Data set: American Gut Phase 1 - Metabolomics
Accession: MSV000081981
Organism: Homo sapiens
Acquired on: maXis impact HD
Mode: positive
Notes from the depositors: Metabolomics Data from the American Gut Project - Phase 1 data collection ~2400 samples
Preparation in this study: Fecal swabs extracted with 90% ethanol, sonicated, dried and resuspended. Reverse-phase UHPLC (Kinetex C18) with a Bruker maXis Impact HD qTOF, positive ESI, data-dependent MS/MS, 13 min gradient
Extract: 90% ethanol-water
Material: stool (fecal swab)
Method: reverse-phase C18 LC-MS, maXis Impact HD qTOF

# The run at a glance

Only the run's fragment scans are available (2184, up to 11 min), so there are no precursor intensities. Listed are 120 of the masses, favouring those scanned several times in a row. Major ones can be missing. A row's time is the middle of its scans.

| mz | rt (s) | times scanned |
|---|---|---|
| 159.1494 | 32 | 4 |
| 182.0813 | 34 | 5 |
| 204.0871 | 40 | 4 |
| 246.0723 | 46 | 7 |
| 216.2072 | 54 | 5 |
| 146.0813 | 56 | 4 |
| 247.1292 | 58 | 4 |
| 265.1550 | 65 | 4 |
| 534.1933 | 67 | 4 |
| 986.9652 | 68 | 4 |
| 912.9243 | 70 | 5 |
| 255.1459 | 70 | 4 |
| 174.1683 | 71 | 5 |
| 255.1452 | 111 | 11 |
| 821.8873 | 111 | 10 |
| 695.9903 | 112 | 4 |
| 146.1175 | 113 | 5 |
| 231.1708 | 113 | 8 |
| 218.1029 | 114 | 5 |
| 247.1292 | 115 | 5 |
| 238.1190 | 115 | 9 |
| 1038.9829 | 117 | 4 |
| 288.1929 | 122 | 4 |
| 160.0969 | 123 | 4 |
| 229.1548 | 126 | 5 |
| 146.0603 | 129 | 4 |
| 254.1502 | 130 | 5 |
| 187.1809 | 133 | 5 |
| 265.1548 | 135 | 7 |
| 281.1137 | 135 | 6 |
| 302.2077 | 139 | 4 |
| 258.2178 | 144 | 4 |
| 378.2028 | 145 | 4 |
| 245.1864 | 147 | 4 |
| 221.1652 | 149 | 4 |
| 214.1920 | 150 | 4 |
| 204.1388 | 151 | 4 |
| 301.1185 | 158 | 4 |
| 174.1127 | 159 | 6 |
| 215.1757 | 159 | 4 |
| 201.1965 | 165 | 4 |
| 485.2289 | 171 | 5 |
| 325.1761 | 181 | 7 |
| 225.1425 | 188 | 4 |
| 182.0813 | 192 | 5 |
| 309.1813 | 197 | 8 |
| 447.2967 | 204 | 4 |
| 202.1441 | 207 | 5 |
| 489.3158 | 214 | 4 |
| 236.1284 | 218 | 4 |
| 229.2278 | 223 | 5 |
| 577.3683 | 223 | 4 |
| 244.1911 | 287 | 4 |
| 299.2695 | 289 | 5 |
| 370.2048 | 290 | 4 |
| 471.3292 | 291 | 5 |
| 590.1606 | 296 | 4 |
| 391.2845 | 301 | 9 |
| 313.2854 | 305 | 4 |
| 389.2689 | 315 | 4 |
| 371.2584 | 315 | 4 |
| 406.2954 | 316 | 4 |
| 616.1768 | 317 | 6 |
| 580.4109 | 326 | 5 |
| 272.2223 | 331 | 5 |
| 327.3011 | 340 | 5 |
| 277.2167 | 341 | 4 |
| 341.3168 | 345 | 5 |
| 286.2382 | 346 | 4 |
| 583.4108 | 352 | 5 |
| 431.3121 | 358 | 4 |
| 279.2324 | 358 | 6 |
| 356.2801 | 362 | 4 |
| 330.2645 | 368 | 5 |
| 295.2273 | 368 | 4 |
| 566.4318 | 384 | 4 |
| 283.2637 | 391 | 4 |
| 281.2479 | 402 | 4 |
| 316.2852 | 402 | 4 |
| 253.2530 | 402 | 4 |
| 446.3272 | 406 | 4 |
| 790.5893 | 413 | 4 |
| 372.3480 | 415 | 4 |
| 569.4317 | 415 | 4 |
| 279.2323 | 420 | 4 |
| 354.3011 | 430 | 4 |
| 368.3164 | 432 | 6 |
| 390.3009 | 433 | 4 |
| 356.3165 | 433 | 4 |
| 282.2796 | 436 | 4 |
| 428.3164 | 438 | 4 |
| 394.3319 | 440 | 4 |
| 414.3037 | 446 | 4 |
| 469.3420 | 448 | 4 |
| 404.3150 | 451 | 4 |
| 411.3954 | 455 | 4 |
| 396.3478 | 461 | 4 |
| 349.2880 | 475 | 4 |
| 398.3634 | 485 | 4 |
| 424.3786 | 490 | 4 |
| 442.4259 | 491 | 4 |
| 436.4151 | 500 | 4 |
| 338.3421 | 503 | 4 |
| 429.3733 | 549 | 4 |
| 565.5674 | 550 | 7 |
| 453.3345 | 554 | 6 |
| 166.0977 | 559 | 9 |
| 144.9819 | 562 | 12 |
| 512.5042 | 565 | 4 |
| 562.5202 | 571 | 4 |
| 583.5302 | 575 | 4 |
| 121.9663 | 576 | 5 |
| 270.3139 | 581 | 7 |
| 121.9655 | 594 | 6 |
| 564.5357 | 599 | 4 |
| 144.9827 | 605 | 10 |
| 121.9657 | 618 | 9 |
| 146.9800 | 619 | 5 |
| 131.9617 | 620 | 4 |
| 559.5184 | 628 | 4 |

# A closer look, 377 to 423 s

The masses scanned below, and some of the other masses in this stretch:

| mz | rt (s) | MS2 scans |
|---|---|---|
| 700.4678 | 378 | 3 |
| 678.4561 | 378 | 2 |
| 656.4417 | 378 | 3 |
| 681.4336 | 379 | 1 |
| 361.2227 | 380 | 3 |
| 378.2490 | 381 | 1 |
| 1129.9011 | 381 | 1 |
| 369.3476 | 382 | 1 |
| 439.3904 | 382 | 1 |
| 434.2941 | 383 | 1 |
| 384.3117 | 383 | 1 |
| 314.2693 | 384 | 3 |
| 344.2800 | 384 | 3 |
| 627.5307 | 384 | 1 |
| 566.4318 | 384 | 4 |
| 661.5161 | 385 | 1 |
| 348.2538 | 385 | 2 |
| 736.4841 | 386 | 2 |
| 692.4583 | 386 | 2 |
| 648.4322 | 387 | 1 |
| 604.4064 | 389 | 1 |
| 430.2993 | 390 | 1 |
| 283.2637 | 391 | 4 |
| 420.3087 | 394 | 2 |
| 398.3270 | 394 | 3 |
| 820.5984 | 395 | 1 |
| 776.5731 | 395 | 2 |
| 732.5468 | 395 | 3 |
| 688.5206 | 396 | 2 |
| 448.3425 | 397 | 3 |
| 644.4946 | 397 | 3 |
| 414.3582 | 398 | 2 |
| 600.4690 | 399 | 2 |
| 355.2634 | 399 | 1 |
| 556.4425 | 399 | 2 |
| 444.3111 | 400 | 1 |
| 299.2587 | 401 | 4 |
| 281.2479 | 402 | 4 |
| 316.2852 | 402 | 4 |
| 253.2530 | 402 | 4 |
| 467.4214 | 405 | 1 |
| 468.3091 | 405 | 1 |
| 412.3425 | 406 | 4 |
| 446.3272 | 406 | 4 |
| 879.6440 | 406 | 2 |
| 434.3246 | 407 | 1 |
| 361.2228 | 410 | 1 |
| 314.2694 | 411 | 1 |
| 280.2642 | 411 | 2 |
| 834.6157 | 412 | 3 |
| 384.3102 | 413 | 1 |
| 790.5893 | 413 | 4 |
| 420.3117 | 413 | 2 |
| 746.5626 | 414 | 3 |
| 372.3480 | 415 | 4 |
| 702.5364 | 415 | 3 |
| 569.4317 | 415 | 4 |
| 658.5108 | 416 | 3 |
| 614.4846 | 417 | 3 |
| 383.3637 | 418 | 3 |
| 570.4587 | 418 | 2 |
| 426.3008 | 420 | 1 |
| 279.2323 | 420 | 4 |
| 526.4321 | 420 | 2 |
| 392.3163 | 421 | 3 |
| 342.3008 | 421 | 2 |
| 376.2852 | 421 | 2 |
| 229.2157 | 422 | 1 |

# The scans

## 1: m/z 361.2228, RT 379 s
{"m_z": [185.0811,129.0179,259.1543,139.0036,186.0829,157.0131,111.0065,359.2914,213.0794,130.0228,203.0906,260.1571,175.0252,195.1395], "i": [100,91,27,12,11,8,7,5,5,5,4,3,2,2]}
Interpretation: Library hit: Tributyl citrate; C18H32O7; [M+H]+; OC(CC(=O)OCCCC)(CC(=O)OCCCC)C(=O)OCCCC. Belongs to Organic acids and derivatives > Carboxylic acids and derivatives.
Peak formulas, by exact mass:
  m/z 129.0179 C5H5O4+
  m/z 157.0131 C6H5O5+
  m/z 185.0811 C9H13O4+
  m/z 259.1543 C13H23O5+

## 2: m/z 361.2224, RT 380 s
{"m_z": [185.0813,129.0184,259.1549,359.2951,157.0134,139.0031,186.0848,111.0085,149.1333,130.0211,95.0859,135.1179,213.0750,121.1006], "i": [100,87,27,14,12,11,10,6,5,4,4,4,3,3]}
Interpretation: Tentatively Tributyl citrate, CCCCOC(=O)CC(O)(CC(=O)OCCCC)C(=O)OCCCC (C18H32O7, [M+H]+). Estimated probability 0.68. Class: Carboxylic acids and derivatives.
Peak formulas, by exact mass:
  m/z 111.0085 C5H3O3+
  m/z 129.0184 C5H5O4+
  m/z 149.1333 C11H17+
  m/z 157.0134 C6H5O5+
  m/z 185.0813 C9H13O4+
  m/z 259.1549 C13H23O5+
Chance of each structure for C18H32O7 [M+H]+:
  Tributyl citrate, CCCCOC(=O)CC(O)(CC(=O)OCCCC)C(=O)OCCCC, p=68%
  other, p=32%

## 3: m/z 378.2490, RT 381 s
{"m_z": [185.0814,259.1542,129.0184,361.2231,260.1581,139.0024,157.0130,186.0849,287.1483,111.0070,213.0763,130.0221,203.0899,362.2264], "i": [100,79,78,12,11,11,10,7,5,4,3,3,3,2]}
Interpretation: Elutes with scan 1, and together they fit one molecule, C18H32O7, as [M+H]+ there and [M+NH4]+ here. [M+NH4]+ of C18H32O7, probably Tributyl citrate, CCCCOC(=O)CC(O)(CC(=O)OCCCC)C(=O)OCCCC. Estimated probability 0.72. Class: Carboxylic acids and derivatives.
Peak formulas, by exact mass:
  m/z 129.0184 C5H5O4+
  m/z 157.0130 C6H5O5+
  m/z 185.0814 C9H13O4+
  m/z 259.1542 C13H23O5+
  m/z 361.2231 C18H33O7+ (NH3 lost)
Chance of each structure for C18H32O7 [M+NH4]+:
  Tributyl citrate, CCCCOC(=O)CC(O)(CC(=O)OCCCC)C(=O)OCCCC, p=72%
  dibutyl 2-(1-butylperoxyethenyl)-2-hydroxybutanedioate, C=C(OOCCCC)C(O)(CC(=O)OCCCC)C(=O)OCCCC, p=8%
  tris(2-methylpropyl) 2-hydroxypropane-1,2,3-tricarboxylate, CC(C)COC(=O)CC(O)(CC(=O)OCC(C)C)C(=O)OCC(C)C, p=7%
  CCCCOC(=O)CC(O)(CC(=O)OCC(C)C)C(=O)OCCCC, p=4%
  tributyl 1-hydroxypropane-1,2,3-tricarboxylate, CCCCOC(=O)CC(C(=O)OCCCC)C(O)C(=O)OCCCC, p=3%
  other, p=6%

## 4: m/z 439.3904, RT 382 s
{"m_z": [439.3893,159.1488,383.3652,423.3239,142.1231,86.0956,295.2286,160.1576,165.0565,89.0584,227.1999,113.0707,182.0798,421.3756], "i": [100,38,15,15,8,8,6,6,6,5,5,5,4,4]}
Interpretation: By mass alone: 159.1488 C8H19N2O+, 142.1231 C8H16NO+, 113.0707 C5H9N2O+. No formula scored well. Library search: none.

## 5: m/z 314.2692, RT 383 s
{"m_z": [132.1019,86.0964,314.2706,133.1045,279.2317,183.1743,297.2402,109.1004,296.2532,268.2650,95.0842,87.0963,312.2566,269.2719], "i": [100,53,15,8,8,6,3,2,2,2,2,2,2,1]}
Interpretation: Composition C18H36NO3+; not identified further. Estimated probability 1.00. Class: Carboxylic acids and derivatives.
Peak formulas, by exact mass:
  m/z 86.0964 C5H12N+
  m/z 132.1019 C6H14NO2+
  m/z 183.1743 C12H23O+
  m/z 279.2317 C18H31O2+ (H2O + NH3 lost)
  m/z 314.2706 precursor

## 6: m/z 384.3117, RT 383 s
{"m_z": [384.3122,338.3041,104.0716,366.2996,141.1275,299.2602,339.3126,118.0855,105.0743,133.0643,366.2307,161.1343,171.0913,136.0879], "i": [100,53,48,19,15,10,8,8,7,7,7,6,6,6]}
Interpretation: Composition C22H42NO4+; not identified further. Estimated probability 0.93.
Peak formulas, by exact mass:
  m/z 104.0716 C4H10NO2+
  m/z 118.0855 C5H12NO2+
  m/z 133.0643 C9H9O+
  m/z 136.0879 C9H12O+•
  m/z 141.1275 C9H17O+
  m/z 299.2602 C21H33N+•
  m/z 366.2996 C22H40NO3+ (H2O lost)
  m/z 384.3122 precursor

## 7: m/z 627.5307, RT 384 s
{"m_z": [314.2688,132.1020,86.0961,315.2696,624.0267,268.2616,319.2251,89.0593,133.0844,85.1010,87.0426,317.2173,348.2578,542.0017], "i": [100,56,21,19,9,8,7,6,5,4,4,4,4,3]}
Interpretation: Composition C36H71N2O6+; not identified further. Estimated probability 0.97. Class: Carboxylic acids and derivatives.
Peak formulas, by exact mass:
  m/z 86.0961 C5H12N+
  m/z 132.1020 C6H14NO2+
  m/z 314.2688 C18H36NO3+

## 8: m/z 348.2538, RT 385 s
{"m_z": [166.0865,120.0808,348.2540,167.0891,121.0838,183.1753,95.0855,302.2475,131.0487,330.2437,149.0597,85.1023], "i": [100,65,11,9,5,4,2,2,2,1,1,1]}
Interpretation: Composition C21H34NO3+; not identified further. Estimated probability 1.00. Class: Carboxylic acids and derivatives.
Peak formulas, by exact mass:
  m/z 120.0808 C8H10N+
  m/z 166.0865 C9H12NO2+
  m/z 183.1753 C12H23O+
  m/z 348.2540 precursor

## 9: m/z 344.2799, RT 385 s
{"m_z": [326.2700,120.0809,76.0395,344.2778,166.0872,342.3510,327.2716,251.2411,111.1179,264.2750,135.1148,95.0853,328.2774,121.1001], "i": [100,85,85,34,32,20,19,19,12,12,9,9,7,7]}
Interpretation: Composition C19H38NO4+; not identified further. Estimated probability 1.00.
Peak formulas, by exact mass:
  m/z 76.0395 C2H6NO2+
  m/z 95.0853 C7H11+
  m/z 120.0809 C8H10N+
  m/z 166.0872 C9H12NO2+
  m/z 326.2700 C19H36NO3+ (H2O lost)
  m/z 344.2778 precursor

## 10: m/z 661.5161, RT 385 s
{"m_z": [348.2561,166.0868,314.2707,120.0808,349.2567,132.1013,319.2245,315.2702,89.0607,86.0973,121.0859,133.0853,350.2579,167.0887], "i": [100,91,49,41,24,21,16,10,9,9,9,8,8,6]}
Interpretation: By mass alone: 166.0868 C9H12NO2+, 120.0808 C8H10N+. Often a marker: 120.0808 (phenylalanine immonium); isomers are possible. No formula scored well. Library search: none.

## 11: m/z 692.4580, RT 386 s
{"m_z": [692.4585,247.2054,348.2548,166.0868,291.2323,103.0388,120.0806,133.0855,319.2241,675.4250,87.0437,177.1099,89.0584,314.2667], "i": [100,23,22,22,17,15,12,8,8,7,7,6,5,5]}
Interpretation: Composition C35H66NO12+; not identified further. Estimated probability 0.93.
Peak formulas, by exact mass:
  m/z 87.0437 C4H7O2+
  m/z 103.0388 C4H7O3+
  m/z 120.0806 C8H10N+
  m/z 133.0855 C6H13O3+
  m/z 166.0868 C9H12NO2+
  m/z 247.2054 C17H27O+
  m/z 291.2323 C19H31O2+
  m/z 692.4585 precursor

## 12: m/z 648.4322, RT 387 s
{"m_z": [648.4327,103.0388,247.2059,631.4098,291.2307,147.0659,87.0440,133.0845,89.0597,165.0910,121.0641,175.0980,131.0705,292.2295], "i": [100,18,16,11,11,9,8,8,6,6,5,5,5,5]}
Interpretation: Composition C33H62NO11+; not identified further. Estimated probability 0.99.
Peak formulas, by exact mass:
  m/z 87.0440 C4H7O2+
  m/z 89.0597 C4H9O2+
  m/z 103.0388 C4H7O3+
  m/z 121.0641 C8H9O+
  m/z 131.0705 C6H11O3+
  m/z 147.0659 C6H11O4+
  m/z 165.0910 C10H13O2+
  m/z 247.2059 C17H27O+
  m/z 648.4327 precursor

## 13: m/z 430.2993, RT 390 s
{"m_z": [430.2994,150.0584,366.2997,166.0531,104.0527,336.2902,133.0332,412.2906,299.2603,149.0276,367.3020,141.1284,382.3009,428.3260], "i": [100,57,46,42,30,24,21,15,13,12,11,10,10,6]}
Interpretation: Composition C23H44NO4S+; not identified further. Estimated probability 0.99.
Peak formulas, by exact mass:
  m/z 104.0527 C4H10NS+
  m/z 149.0276 C5H9O3S+
  m/z 150.0584 C5H12NO2S+
  m/z 166.0531 C5H12NO3S+
  m/z 299.2603 C21H33N+•
  m/z 336.2902 C21H38NO2+ (C2H6O2S lost)
  m/z 366.2997 C22H40NO3+ (CH4OS lost)
  m/z 430.2994 precursor

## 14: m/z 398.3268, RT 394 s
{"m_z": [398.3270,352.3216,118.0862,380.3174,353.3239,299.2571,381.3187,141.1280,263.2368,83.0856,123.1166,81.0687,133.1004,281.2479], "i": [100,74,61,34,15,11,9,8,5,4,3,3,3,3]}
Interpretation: Composition C23H44NO4+; not identified further. Estimated probability 1.00. Class: Carboxylic acids and derivatives.
Peak formulas, by exact mass:
  m/z 83.0856 C6H11+
  m/z 118.0862 C5H12NO2+
  m/z 123.1166 C9H15+
  m/z 141.1280 C9H17O+
  m/z 263.2368 C18H31O+
  m/z 299.2571 C18H35O3+ (C5H9NO lost)
  m/z 352.3216 C22H42NO2+ (CH2O2 lost)
  m/z 398.3270 precursor

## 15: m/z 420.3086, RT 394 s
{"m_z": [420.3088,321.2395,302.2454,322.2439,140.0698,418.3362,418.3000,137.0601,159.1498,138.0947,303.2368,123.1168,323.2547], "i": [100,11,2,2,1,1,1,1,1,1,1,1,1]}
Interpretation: Likely formula C23H43NO4 ([M+Na]+, ion C23H43NNaO4+). Estimated probability 0.94. Class: Carboxylic acids and derivatives.
Peak formulas, by exact mass:
  m/z 123.1168 C9H15+
  m/z 137.0601 C8H9O2+
  m/z 140.0698 C7H10NO2+
  m/z 302.2454 C18H33NNaO+
  m/z 321.2395 C18H34NaO3+ (C5H9NO lost)
  m/z 323.2547 C18H36NaO3+ (C5H7NO lost)
  m/z 420.3088 precursor

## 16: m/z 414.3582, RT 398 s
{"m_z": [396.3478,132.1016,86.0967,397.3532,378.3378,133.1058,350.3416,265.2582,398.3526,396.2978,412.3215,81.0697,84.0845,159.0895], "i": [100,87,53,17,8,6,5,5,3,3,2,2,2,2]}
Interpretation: Composition C24H48NO4+; not identified further. Estimated probability 1.00. Class: Carboxylic acids and derivatives.
Peak formulas, by exact mass:
  m/z 86.0967 C5H12N+
  m/z 132.1016 C6H14NO2+
  m/z 350.3416 C23H44NO+ (CH2O2 + H2O lost)
  m/z 378.3378 C24H44NO2+ (2 H2O lost)
  m/z 396.3478 C24H46NO3+ (H2O lost)

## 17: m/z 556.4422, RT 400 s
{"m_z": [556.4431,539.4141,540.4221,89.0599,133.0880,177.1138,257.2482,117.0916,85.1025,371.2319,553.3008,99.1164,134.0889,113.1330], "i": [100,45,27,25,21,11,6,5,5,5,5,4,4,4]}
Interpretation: Composition C28H62NO9+; not identified further. Estimated probability 1.00.
Peak formulas, by exact mass:
  m/z 89.0599 C4H9O2+
  m/z 99.1164 C7H15+
  m/z 113.1330 C8H17+
  m/z 117.0916 C6H13O2+
  m/z 257.2482 C16H33O2+
  m/z 539.4141 C28H59O9+ (NH3 lost)
  m/z 556.4431 precursor

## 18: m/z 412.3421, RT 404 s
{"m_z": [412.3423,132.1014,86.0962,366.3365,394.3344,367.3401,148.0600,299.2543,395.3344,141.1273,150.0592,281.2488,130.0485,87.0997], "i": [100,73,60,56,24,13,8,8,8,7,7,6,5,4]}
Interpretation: Composition C24H46NO4+; not identified further. Estimated probability 1.00. Class: Carboxylic acids and derivatives.
Peak formulas, by exact mass:
  m/z 86.0962 C5H12N+
  m/z 132.1014 C6H14NO2+
  m/z 141.1273 C9H17O+
  m/z 148.0600 C5H10NO4+
  m/z 366.3365 C23H44NO2+ (CH2O2 lost)
  m/z 412.3423 precursor

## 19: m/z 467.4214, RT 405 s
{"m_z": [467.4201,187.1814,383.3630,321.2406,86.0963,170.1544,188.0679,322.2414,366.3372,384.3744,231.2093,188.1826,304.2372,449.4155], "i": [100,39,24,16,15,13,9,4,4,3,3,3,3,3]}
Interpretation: Tentative composition C28H55N2O3+. Estimated probability 0.52.
Peak formulas, by exact mass:
  m/z 86.0963 C5H12N+
  m/z 170.1544 C10H20NO+
  m/z 187.1814 C10H23N2O+
  m/z 366.3372 C23H44NO2+
  m/z 383.3630 C23H47N2O2+ (C5H8O lost)
  m/z 467.4201 precursor

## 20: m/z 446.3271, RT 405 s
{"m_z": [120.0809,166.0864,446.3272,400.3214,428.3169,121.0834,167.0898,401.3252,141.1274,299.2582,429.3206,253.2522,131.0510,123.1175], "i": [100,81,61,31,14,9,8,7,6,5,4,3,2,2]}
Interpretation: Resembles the [M+H]+ spectrum of 3-hydroxytetradecanoyl phenylalanine (CCCCCCCCCCCC(O)CC(=O)NC(Cc1ccccc1)C(=O)O, m/z 392.2795); the precursor differs by +C4H6. Ion C27H44NO4+, neutral C27H43NO4. The formula is firmer than the structure.
Peak formulas, by exact mass:
  m/z 120.0809 C8H10N+
  m/z 123.1175 C9H15+
  m/z 166.0864 C9H12NO2+
  m/z 400.3214 C26H42NO2+ (CH2O2 lost)
  m/z 428.3169 C27H42NO3+ (H2O lost)
  m/z 446.3272 precursor

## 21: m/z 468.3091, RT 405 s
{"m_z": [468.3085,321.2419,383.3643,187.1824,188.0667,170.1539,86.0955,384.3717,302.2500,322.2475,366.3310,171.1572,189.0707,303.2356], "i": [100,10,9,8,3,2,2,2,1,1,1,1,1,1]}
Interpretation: Appears at about the same time as scan 20, and the two masses fit one molecule, C27H43NO4, as [M+H]+ there and [M+Na]+ here. So this ion is probably C27H43NNaO4+.

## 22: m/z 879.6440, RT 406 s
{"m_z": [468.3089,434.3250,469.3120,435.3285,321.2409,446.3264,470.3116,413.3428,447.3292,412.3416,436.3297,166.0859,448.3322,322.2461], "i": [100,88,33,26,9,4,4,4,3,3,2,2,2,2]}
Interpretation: Tentative composition C43H92NO16+. What was isolated is the M+1 isotope of that ion. Estimated probability 0.70.

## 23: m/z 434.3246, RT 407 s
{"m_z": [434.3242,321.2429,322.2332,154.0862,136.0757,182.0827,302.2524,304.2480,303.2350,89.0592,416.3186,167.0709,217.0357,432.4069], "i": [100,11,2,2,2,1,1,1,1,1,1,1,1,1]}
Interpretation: Tentative composition C24H45NNaO4+. Another ion of the same compound would help confirm this. Estimated probability 0.63.
Peak formulas, by exact mass:
  m/z 136.0757 C8H10NO+
  m/z 154.0862 C8H12NO2+
  m/z 167.0709 C9H11O3+
  m/z 304.2480 C16H34NO4+
  m/z 321.2429 C20H33O3+
  m/z 434.3242 precursor

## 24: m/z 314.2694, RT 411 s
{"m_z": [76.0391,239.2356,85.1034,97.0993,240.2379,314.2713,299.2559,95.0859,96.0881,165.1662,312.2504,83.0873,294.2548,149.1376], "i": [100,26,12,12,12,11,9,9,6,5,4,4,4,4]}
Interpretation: Tentatively N-palmitoylglycine, CCCCCCCCCCCCCCCC(=O)NCC(=O)O or a related isomer (C18H35NO3, [M+H]+). Estimated probability 0.54. Class: Carboxylic acids and derivatives. A better scan would help confirm this.
Peak formulas, by exact mass:
  m/z 76.0391 C2H6NO2+
  m/z 95.0859 C7H11+
  m/z 314.2713 precursor

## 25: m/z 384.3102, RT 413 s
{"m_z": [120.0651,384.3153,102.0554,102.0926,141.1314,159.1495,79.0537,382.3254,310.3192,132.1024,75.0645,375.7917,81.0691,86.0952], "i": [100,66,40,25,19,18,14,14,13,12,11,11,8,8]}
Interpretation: Formula candidates: C22H42NO4+ 0.77. The first would be C22H41NO4 as [M+H]+. If C22H42NO4+: fragment formulas: 132.1024 C6H14NO2+, 120.0651 C4H10NO3+, 102.0554 C4H8NO2+, 81.0691 C6H9+, 79.0537 C6H7+. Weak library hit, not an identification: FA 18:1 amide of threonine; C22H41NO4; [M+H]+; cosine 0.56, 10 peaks.

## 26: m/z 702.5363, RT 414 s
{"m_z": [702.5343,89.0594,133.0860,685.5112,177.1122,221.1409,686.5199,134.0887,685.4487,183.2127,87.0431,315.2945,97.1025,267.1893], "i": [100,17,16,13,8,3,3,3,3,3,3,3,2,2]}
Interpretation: Composition C35H76NO12+; not identified further. Estimated probability 0.98. Class: Organooxygen compounds.
Peak formulas, by exact mass:
  m/z 87.0431 C4H7O2+
  m/z 89.0594 C4H9O2+
  m/z 133.0860 C6H13O3+
  m/z 177.1122 C8H17O4+
  m/z 221.1409 C13H19NO2+•
  m/z 685.5112 C35H73O12+ (NH3 lost)
  m/z 702.5343 precursor

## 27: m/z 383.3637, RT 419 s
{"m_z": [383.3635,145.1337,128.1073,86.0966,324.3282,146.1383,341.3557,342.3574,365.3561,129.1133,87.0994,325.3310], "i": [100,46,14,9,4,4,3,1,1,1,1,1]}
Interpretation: Likely formula C23H46N2O2 ([M+H]+, ion C23H47N2O2+). Estimated probability 0.99.
Peak formulas, by exact mass:
  m/z 86.0966 C5H12N+
  m/z 128.1073 C7H14NO+
  m/z 145.1337 C7H17N2O+
  m/z 383.3635 precursor
Chance of each structure for C23H46N2O2 [M+H]+:
  CCCCCCCCCCCCCCCC(=O)NCCCCCNC(C)=O (in silico), p=19%
  other, p=81%

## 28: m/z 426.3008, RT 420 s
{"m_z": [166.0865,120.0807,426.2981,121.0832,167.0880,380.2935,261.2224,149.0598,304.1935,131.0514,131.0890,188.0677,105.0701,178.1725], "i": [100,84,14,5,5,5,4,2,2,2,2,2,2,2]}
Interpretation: Likely formula C27H39NO3 ([M+H]+, ion C27H40NO3+). Estimated probability 0.97. Class: Carboxylic acids and derivatives.
Peak formulas, by exact mass:
  m/z 120.0807 C8H10N+
  m/z 166.0865 C9H12NO2+
  m/z 380.2935 C26H38NO+ (CH2O2 lost)
  m/z 426.2981 precursor

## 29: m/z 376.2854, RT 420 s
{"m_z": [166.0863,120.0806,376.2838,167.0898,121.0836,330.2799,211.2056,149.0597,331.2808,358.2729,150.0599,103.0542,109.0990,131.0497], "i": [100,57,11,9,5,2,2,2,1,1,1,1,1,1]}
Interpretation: Composition C23H38NO3+; not identified further. Estimated probability 1.00. Class: Carboxylic acids and derivatives.
Peak formulas, by exact mass:
  m/z 120.0806 C8H10N+
  m/z 166.0863 C9H12NO2+
  m/z 376.2838 precursor

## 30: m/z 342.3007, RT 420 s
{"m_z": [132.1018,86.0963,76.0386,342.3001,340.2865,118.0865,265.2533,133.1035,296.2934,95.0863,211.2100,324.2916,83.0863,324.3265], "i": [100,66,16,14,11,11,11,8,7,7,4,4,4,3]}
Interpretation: Likely formula C20H39NO3 ([M+H]+, ion C20H40NO3+). Estimated probability 0.97. Class: Carboxylic acids and derivatives.
Peak formulas, by exact mass:
  m/z 76.0386 C2H6NO2+
  m/z 86.0963 C5H12N+
  m/z 95.0863 C7H11+
  m/z 118.0865 C5H12NO2+
  m/z 132.1018 C6H14NO2+
  m/z 265.2533 C18H33O+ (C2H7NO2 lost)
  m/z 342.3001 precursor

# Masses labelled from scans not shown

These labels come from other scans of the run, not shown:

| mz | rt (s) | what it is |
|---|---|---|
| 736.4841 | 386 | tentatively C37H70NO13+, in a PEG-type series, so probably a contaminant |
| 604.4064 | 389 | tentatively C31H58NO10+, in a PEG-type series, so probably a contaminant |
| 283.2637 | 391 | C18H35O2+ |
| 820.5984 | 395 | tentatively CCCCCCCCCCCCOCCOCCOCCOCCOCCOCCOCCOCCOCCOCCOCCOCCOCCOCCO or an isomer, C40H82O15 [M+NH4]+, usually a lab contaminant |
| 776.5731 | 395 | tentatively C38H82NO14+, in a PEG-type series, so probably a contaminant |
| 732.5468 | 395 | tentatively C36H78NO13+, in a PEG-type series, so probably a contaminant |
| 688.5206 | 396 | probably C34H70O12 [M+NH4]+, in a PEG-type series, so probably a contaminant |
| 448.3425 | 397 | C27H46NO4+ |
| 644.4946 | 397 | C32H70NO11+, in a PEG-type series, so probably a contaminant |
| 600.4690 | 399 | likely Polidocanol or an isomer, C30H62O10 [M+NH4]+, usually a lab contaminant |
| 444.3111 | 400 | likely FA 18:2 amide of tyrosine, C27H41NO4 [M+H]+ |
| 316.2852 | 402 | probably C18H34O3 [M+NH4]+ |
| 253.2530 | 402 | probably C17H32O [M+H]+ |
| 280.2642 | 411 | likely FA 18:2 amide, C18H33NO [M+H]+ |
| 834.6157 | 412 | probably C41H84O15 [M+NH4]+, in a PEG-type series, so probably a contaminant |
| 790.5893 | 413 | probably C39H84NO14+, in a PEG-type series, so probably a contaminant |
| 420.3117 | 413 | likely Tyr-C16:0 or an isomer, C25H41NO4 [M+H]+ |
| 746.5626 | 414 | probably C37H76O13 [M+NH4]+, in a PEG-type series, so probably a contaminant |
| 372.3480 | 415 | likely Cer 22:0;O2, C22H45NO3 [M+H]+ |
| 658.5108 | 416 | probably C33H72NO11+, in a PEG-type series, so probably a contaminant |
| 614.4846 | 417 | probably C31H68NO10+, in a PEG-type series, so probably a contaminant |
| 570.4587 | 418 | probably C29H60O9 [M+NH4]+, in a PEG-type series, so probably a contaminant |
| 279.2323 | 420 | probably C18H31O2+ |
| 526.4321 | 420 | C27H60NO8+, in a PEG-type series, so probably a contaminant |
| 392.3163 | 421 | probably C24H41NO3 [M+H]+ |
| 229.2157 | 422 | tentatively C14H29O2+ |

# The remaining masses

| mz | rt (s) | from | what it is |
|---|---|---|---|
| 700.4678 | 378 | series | probably an ethoxylated polymer, in a series with steps of C2H4O |
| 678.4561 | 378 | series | probably an ethoxylated polymer, in a series with steps of C2H4O |
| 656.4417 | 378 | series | probably an ethoxylated polymer, in a series with steps of C2H4O |
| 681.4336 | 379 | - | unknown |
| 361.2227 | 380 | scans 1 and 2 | putatively Tributyl citrate, C18H32O7 [M+H]+, usually a lab contaminant |
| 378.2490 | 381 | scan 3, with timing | probably [M+NH4]+ of the molecule that gives 361.2227 (putatively Tributyl citrate), usually a lab contaminant |
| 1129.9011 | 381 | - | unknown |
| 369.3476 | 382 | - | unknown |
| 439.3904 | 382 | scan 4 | unknown |
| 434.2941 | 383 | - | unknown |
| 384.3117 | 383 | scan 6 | C22H42NO4+ |
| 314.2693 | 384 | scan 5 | C18H36NO3+ |
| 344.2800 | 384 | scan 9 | C19H38NO4+ |
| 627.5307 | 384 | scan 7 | C36H71N2O6+ |
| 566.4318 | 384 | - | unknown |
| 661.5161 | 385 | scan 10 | unknown |
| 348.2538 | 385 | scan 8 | C21H34NO3+ |
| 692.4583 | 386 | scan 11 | C35H66NO12+, in a PEG-type series, so probably a contaminant |
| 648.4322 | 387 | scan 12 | C33H62NO11+, in a PEG-type series, so probably a contaminant |
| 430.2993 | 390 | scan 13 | C23H44NO4S+ |
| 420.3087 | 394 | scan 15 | probably C23H43NO4 [M+Na]+ |
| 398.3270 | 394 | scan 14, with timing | probably [M+H]+ of the molecule that gives 420.3087 (C23H43NO4) |
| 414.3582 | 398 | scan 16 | C24H48NO4+ |
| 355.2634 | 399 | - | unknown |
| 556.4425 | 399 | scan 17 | C28H62NO9+, in a PEG-type series, so probably a contaminant |
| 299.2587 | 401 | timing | probably [M+H]+ of the molecule that gives 316.2852 (C18H34O3) |
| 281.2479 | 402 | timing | probably [M+H-H2O]+ of the molecule that gives 316.2852 (C18H34O3) |
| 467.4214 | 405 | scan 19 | tentatively C28H55N2O3+ |
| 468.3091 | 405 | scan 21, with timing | probably [M+Na]+ of the molecule that gives 446.3272 (C27H43NO4) |
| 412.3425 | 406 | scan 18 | C24H46NO4+ |
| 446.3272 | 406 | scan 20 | probably C27H43NO4 [M+H]+ |
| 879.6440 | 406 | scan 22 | perhaps an isotope peak of C43H92NO16+ |
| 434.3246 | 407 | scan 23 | tentatively C24H45NNaO4+ |
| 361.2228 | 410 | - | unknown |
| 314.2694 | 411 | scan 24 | tentatively N-palmitoylglycine or an isomer, C18H35NO3 [M+H]+ |
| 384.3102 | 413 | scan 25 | unknown |
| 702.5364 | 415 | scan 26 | C35H76NO12+, in a PEG-type series, so probably a contaminant |
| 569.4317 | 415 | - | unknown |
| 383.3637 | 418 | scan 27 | probably C23H46N2O2 [M+H]+ |
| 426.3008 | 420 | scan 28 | probably C27H39NO3 [M+H]+ |
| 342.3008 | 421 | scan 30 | probably C20H39NO3 [M+H]+ |
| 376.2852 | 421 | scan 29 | C23H38NO3+ |

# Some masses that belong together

- At 380 s, 2 masses probably come from one molecule, putatively Tributyl citrate (C18H32O7), usually a lab contaminant: 361.2227 [M+H]+ and 378.2490 [M+NH4]+.
- At 394 s, 2 masses probably come from one molecule, C23H43NO4: 420.3087 [M+Na]+ and 398.3270 [M+H]+.
- At 402 s, 3 masses probably come from one molecule, C18H34O3: 316.2852 [M+NH4]+, 299.2587 [M+H]+ and 281.2479 [M+H-H2O]+.
- At 406 s, 2 masses probably come from one molecule, C27H43NO4: 446.3272 [M+H]+ and 468.3091 [M+Na]+.